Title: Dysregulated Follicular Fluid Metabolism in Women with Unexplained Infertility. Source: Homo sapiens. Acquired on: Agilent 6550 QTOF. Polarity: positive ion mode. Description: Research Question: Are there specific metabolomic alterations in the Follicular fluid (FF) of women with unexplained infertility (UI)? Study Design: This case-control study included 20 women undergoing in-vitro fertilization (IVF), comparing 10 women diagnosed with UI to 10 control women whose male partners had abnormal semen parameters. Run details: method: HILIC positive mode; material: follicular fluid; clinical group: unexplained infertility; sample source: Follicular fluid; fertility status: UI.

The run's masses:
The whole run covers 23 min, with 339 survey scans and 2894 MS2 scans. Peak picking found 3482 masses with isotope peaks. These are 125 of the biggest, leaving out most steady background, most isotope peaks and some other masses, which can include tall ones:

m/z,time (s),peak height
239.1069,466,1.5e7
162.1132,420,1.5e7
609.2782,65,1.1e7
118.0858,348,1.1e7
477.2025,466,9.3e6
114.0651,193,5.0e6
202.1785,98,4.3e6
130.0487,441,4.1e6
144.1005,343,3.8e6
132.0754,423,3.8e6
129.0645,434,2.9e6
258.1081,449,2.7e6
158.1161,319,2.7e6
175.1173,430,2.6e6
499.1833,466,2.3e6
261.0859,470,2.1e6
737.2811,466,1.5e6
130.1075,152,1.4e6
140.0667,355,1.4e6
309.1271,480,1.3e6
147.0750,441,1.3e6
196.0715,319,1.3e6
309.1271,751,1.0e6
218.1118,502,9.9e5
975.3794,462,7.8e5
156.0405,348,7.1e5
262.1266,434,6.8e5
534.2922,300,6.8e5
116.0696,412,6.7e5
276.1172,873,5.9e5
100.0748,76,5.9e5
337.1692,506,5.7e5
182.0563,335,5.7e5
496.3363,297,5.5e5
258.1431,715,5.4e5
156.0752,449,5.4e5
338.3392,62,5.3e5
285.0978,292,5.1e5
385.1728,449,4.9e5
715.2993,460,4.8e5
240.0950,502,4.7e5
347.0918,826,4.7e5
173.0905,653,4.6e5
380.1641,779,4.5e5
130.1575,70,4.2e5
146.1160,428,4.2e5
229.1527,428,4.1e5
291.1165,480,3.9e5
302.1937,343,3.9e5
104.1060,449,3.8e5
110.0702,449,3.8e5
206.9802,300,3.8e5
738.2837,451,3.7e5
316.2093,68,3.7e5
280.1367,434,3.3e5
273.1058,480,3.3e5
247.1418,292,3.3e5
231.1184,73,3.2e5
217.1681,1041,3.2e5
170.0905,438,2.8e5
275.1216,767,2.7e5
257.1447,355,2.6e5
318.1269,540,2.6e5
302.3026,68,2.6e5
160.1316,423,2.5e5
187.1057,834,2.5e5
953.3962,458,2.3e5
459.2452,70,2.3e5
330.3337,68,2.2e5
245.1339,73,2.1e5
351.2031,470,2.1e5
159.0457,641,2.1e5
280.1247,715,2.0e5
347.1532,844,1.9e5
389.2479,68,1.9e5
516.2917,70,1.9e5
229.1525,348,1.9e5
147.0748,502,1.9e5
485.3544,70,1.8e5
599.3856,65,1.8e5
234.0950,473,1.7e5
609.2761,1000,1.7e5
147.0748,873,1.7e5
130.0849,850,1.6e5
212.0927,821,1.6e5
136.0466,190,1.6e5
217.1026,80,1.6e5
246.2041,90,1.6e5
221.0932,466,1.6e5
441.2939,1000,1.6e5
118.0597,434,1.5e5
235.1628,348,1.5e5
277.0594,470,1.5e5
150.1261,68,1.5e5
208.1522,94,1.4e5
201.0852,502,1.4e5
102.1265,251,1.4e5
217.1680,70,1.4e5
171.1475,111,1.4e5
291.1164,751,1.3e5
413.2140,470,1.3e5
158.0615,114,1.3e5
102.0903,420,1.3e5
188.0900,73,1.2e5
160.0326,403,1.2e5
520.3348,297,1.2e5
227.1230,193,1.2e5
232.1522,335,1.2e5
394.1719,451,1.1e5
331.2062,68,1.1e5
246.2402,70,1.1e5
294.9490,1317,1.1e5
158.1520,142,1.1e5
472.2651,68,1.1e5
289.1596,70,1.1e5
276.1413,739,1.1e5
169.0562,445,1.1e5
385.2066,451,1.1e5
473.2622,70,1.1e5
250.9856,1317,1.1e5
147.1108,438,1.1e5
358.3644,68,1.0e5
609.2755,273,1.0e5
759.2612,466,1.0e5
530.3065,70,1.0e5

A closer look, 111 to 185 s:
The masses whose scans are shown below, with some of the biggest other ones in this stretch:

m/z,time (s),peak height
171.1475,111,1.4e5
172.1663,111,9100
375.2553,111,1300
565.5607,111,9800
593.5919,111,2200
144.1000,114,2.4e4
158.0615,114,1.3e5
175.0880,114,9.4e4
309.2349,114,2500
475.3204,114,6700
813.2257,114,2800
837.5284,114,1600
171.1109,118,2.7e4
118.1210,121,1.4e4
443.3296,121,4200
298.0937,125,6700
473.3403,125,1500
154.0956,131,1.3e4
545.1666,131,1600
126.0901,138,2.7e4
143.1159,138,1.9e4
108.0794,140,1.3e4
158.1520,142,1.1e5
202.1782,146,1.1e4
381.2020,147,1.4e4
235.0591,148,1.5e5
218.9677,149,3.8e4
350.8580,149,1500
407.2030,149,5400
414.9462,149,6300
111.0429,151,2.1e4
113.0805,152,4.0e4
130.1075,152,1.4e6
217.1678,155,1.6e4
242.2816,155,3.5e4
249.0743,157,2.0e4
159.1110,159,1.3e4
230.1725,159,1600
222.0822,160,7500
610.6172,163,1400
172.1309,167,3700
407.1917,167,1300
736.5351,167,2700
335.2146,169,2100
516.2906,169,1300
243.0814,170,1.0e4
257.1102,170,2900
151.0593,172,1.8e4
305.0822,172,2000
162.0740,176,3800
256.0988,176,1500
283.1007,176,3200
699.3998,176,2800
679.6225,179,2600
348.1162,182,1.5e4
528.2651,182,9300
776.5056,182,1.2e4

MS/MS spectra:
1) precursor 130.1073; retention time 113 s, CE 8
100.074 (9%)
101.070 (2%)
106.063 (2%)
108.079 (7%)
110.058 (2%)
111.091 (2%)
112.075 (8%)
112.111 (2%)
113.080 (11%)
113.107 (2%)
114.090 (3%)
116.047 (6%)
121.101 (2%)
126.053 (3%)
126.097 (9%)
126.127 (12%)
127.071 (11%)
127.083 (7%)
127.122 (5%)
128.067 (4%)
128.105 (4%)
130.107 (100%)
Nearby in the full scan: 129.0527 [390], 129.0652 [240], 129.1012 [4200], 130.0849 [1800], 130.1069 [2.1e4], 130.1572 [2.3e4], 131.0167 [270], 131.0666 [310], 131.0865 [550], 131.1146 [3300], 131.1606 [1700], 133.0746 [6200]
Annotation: The ion is C4H12N5+. This scan alone may not settle the call. The spectrum may be mixed.

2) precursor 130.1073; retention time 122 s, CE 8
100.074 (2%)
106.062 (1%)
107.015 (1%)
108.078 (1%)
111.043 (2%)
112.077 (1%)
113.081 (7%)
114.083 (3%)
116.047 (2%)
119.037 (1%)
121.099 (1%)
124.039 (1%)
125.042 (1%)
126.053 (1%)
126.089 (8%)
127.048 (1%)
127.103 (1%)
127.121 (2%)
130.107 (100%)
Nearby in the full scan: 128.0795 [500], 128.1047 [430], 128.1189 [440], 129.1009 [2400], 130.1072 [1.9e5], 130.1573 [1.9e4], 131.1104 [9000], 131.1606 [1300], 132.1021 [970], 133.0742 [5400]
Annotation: Ion formula probably C4H12N5+. This scan alone may not settle the call.

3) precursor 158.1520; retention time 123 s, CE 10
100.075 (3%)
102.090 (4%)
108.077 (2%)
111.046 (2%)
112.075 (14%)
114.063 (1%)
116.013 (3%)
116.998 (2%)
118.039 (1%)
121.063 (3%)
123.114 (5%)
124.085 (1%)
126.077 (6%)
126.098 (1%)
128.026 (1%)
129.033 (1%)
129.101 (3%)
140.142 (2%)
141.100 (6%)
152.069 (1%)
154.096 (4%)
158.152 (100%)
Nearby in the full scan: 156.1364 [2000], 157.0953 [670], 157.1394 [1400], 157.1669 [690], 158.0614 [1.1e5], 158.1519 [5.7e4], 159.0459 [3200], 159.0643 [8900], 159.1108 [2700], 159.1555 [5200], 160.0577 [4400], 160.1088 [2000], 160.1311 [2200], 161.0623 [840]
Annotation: Ion formula probably C9H20NO+. This scan alone may not settle the call. The spectrum may be mixed.

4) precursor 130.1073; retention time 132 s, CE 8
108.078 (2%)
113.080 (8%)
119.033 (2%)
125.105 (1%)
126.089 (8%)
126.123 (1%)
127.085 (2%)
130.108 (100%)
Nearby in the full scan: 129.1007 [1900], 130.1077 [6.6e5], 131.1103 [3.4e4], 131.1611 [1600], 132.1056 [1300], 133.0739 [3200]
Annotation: The ion is C4H12N5+. This scan alone may not settle the call.

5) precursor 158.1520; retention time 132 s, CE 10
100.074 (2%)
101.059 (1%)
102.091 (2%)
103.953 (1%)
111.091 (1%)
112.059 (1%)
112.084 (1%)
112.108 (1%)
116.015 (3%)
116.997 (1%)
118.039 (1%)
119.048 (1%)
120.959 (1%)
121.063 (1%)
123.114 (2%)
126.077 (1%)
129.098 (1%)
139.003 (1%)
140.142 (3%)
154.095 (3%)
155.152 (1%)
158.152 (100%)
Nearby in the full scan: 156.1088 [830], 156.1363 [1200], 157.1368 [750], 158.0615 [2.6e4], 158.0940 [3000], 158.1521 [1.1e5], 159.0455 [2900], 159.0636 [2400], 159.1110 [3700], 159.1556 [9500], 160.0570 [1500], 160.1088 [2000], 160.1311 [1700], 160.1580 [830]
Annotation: Ion formula probably C9H20NO+. This scan alone may not settle the call.

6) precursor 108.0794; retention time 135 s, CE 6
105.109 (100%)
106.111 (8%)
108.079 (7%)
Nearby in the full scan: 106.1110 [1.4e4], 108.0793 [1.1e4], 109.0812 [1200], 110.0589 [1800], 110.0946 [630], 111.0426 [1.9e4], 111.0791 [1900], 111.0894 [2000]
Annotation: Ion formula probably C7H10N+. May be an in-source fragment. Much of the strong signal is not assigned to this ion.

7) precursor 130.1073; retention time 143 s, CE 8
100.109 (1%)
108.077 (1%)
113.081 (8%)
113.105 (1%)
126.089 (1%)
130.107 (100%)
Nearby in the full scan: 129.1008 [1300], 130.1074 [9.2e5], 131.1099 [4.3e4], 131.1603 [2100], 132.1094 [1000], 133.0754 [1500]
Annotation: C4H12N5+; most likely C4H11N5 as [M+H]+. No structure assigned. Confidence 0.76.
Peak assignments:
113.081: C4H9N4+ loss of NH3
130.107: C4H12N5+ precursor

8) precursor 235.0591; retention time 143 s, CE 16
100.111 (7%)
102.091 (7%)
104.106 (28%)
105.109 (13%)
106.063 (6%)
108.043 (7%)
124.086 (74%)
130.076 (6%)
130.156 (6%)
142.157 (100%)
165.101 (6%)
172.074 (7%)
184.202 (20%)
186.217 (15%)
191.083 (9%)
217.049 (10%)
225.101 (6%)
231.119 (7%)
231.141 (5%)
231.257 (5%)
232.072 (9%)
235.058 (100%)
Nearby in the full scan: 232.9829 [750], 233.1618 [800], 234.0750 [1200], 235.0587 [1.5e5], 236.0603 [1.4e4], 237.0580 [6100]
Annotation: Precursor loses H2O to 217.049. Low-mass fragments fit 102.091 C5H12NO+. No confident formula. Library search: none.

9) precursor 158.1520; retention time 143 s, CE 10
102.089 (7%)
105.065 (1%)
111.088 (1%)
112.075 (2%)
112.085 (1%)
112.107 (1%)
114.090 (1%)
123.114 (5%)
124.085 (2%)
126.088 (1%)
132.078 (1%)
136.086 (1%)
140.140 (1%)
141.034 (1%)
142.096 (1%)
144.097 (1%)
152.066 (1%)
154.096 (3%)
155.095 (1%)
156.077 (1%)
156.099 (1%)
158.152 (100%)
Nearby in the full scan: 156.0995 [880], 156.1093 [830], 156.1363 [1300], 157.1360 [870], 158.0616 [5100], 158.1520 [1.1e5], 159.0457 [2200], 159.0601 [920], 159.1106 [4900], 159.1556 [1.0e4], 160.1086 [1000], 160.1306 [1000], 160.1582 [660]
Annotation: Ion formula probably C9H20NO+. This spectrum alone may not be enough to confirm it.

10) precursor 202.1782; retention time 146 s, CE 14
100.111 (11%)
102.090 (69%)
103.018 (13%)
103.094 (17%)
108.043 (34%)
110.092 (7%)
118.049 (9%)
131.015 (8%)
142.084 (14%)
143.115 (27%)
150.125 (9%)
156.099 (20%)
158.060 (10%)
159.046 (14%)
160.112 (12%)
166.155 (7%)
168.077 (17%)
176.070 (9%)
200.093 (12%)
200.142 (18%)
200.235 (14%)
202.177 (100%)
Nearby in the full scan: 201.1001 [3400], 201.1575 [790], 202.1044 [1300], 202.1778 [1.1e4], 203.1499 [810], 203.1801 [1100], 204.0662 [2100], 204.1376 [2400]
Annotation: Ion formula probably C11H24NO2+.

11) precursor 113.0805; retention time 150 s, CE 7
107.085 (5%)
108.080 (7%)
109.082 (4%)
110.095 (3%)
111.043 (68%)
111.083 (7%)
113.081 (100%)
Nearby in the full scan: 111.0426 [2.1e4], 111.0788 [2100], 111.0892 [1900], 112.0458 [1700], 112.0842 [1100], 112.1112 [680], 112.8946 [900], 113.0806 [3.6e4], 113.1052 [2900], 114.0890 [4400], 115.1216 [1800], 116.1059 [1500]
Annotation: Comes out with scan 7, and the two masses fit one molecule, C4H11N5, as [M+H]+ there and [M+H-NH3]+ here. Without that clue: No confident formula. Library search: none.

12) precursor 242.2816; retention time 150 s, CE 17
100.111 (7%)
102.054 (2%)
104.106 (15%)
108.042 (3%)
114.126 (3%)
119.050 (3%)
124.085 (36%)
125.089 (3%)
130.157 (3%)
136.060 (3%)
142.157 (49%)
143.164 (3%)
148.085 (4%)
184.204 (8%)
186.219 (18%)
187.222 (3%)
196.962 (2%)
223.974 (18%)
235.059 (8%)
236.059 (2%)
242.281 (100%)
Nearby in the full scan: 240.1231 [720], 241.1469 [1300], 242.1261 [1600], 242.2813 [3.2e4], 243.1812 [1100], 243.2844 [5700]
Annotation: Tentatively Tetrabutylammonium, CCCC[N+](CCCC)(CCCC)CCCC or a related isomer (C16H36N, [M]+). Confidence 0.66. Class: Organonitrogen compounds.
Peak assignments:
100.111: C6H14N+
130.157: C8H20N+
142.157: C9H20N+
184.204: C12H26N+ loss of C4H10
186.219: C12H28N+ loss of C4H8
242.281: C16H36N+ precursor
Ranked candidates for C16H36N [M]+:
Tetrabutylammonium, CCCC[N+](CCCC)(CCCC)CCCC, p=0.19
not listed, p=0.81

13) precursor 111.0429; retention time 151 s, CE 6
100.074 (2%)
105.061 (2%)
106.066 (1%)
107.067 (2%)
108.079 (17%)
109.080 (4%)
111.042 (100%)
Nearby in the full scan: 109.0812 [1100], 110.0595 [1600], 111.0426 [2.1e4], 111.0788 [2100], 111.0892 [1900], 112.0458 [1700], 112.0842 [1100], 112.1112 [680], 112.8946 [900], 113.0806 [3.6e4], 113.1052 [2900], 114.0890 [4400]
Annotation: Ion formula probably C6H7O2+. May be an in-source fragment.

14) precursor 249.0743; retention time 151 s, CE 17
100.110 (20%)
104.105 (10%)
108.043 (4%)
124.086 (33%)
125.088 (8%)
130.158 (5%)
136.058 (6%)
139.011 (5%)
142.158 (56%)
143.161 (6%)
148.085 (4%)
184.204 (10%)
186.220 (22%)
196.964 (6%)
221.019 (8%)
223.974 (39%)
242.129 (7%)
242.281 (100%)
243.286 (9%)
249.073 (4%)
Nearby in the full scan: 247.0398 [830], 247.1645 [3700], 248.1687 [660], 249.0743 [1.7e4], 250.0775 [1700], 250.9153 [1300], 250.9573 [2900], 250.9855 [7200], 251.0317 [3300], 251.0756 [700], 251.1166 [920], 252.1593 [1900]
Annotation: Low-mass fragments fit 124.086 C6H10N3+. No confident formula. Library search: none.

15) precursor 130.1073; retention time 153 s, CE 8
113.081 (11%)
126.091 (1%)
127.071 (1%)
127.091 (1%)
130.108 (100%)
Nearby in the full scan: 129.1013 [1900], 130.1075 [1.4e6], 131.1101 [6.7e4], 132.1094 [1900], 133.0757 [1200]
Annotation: C4H12N5+; most likely C4H11N5 as [M+H]+. No structure assigned. Confidence 0.83.
Peak assignments:
113.081: C4H9N4+ loss of NH3
130.108: C4H12N5+ precursor

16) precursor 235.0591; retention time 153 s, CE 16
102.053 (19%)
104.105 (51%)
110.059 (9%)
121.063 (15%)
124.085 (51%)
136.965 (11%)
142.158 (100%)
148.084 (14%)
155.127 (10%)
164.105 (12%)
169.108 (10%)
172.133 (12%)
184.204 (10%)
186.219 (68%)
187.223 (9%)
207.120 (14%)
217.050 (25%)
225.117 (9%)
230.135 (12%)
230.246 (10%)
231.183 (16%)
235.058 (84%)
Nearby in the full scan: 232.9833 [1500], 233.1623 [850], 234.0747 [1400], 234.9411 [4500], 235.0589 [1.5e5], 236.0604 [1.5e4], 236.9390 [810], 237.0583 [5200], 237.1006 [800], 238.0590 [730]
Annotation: No confident formula. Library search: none.

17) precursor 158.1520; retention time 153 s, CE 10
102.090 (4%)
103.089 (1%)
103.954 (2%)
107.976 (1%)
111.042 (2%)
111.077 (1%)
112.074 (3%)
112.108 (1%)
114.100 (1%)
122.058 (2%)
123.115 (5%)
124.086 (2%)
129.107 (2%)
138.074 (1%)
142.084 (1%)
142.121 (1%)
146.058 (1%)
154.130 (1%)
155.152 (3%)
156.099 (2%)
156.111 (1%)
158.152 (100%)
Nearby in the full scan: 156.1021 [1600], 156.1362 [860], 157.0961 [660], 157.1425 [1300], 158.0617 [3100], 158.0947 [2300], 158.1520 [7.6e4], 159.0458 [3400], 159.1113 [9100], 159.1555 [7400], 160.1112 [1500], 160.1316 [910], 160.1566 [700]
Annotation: Precursor loses H2O + NH3 to 123.115, C4H8 to 102.090. No confident formula. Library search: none.

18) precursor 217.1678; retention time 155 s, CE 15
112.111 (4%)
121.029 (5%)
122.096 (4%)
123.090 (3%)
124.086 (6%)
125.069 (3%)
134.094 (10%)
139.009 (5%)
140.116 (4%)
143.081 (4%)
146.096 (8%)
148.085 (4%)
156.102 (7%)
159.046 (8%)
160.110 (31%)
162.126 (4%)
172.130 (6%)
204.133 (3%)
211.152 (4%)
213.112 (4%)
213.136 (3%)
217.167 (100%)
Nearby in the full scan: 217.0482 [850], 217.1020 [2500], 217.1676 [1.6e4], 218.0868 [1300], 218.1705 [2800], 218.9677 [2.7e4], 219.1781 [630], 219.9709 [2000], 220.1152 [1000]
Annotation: Low-mass fragments fit 162.126 C11H16N+, 160.110 C11H14N+, 146.096 C10H12N+, 122.096 C8H12N+, 112.111 C7H14N+. No confident formula. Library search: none.

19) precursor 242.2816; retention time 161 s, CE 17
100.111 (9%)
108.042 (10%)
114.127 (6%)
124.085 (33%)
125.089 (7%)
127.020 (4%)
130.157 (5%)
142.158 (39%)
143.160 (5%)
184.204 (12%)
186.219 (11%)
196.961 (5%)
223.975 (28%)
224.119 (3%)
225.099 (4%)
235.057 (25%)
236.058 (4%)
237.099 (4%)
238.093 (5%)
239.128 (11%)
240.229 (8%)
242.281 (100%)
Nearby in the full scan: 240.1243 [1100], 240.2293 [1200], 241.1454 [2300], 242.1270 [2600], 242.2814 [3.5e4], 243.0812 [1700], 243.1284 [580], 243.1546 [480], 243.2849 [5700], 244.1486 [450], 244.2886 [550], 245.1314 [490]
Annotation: Ion formula probably C16H36N+.

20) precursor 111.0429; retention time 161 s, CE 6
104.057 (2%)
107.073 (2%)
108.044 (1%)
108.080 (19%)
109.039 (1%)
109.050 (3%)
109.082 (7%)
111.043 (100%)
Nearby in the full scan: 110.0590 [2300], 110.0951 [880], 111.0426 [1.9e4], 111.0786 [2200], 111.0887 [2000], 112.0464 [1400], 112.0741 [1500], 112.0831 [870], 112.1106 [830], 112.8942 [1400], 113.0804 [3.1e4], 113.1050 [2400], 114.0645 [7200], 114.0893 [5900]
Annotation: No confident formula. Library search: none.

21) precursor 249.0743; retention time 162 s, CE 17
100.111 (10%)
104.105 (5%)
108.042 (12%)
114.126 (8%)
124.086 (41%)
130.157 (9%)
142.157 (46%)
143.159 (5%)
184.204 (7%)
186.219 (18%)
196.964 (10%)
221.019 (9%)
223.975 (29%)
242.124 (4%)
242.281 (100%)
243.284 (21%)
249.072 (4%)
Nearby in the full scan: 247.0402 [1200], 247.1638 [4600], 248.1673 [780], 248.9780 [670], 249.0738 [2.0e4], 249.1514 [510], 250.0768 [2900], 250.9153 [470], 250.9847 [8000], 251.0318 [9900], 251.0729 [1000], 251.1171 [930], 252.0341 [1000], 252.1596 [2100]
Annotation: Low-mass fragments fit 100.111 C6H14N+. No confident formula. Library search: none.

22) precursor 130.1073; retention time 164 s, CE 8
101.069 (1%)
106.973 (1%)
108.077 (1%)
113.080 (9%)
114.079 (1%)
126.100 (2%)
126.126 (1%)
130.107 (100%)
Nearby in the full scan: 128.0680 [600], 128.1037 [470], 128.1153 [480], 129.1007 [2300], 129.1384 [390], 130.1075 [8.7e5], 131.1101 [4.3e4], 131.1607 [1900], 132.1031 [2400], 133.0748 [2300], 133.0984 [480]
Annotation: The ion is C4H12N5+. This scan alone may not settle the call.

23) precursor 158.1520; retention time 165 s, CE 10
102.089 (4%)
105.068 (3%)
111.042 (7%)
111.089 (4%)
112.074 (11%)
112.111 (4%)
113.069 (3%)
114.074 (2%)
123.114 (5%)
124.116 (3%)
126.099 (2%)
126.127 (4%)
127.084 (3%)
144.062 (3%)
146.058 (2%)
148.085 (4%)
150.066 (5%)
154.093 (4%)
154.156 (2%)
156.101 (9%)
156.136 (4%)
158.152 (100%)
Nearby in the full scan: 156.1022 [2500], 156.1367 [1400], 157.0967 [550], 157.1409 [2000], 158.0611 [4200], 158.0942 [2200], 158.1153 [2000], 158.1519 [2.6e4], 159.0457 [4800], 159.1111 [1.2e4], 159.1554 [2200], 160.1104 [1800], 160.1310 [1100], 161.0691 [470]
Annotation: Precursor loses CH4O to 126.127, H2O + NH3 to 123.114, C2H6O to 112.111, C4H8 to 102.089. Low-mass fragments fit 126.127 C8H16N+, 112.111 C7H14N+. No confident formula. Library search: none.

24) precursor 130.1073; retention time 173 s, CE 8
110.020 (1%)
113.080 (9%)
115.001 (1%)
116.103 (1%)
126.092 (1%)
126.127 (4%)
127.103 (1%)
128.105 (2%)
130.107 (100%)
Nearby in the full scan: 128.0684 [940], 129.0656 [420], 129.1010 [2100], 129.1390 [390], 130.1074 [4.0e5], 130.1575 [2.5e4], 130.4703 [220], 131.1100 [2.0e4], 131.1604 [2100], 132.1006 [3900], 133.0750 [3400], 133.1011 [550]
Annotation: Ion formula probably C4H12N5+. Confidence 0.66.
Peak assignments:
113.080: C4H9N4+ loss of NH3

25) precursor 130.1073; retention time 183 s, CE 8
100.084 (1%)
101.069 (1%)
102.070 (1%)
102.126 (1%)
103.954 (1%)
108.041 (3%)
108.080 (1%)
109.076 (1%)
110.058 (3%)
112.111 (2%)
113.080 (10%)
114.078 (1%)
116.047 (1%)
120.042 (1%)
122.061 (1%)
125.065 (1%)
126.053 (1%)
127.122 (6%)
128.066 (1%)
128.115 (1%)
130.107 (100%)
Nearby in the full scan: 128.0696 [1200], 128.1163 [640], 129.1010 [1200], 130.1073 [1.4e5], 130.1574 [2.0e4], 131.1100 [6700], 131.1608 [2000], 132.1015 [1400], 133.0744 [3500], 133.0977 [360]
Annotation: Ion formula probably C4H12N5+. This scan alone may not settle the call.

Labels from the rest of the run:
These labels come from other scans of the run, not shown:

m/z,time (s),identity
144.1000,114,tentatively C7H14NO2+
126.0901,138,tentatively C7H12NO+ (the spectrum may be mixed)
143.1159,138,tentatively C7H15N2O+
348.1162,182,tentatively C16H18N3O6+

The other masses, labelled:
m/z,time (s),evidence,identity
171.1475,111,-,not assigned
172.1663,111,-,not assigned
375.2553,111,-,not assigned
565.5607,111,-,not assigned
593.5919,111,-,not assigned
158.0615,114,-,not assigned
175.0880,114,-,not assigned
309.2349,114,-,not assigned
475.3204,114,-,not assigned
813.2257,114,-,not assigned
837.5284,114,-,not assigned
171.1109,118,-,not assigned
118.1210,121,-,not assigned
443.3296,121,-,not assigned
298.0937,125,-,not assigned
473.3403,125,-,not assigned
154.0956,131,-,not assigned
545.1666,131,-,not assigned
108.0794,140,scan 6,tentatively C7H10N+ (the spectrum may be mixed)
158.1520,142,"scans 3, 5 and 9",tentatively C9H20NO+ (the spectrum may be mixed)
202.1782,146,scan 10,tentatively C11H24NO2+
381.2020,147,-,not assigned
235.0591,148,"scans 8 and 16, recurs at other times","not assigned (perhaps background, or a peak's tail)"
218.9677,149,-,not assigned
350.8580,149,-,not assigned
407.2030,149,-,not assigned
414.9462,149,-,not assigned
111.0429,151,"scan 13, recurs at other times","tentatively C6H7O2+ (perhaps background, or a peak's tail)"
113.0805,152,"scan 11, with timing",probably [M+H-NH3]+ of the molecule that gives 130.1075 (C4H11N5)
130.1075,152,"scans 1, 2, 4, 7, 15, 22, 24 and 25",probably C4H11N5 [M+H]+
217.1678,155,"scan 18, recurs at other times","not assigned (perhaps background, or a peak's tail)"
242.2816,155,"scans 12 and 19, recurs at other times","tentatively Tetrabutylammonium or an isomer, C16H36N [M]+, usually a lab contaminant (perhaps background, or a peak's tail)"
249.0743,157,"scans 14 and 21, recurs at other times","not assigned (perhaps background, or a peak's tail)"
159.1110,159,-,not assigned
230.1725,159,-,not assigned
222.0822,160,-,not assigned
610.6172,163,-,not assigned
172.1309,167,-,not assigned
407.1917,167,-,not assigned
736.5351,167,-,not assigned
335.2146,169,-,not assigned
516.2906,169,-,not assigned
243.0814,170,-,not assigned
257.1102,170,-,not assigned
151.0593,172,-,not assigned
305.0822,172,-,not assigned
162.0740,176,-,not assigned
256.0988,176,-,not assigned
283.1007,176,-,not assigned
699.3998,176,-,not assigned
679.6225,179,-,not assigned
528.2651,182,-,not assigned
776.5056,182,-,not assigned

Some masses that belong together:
- At 152 s, 2 masses probably come from one molecule, C4H11N5: 130.1075 [M+H]+ and 113.0805 [M+H-NH3]+.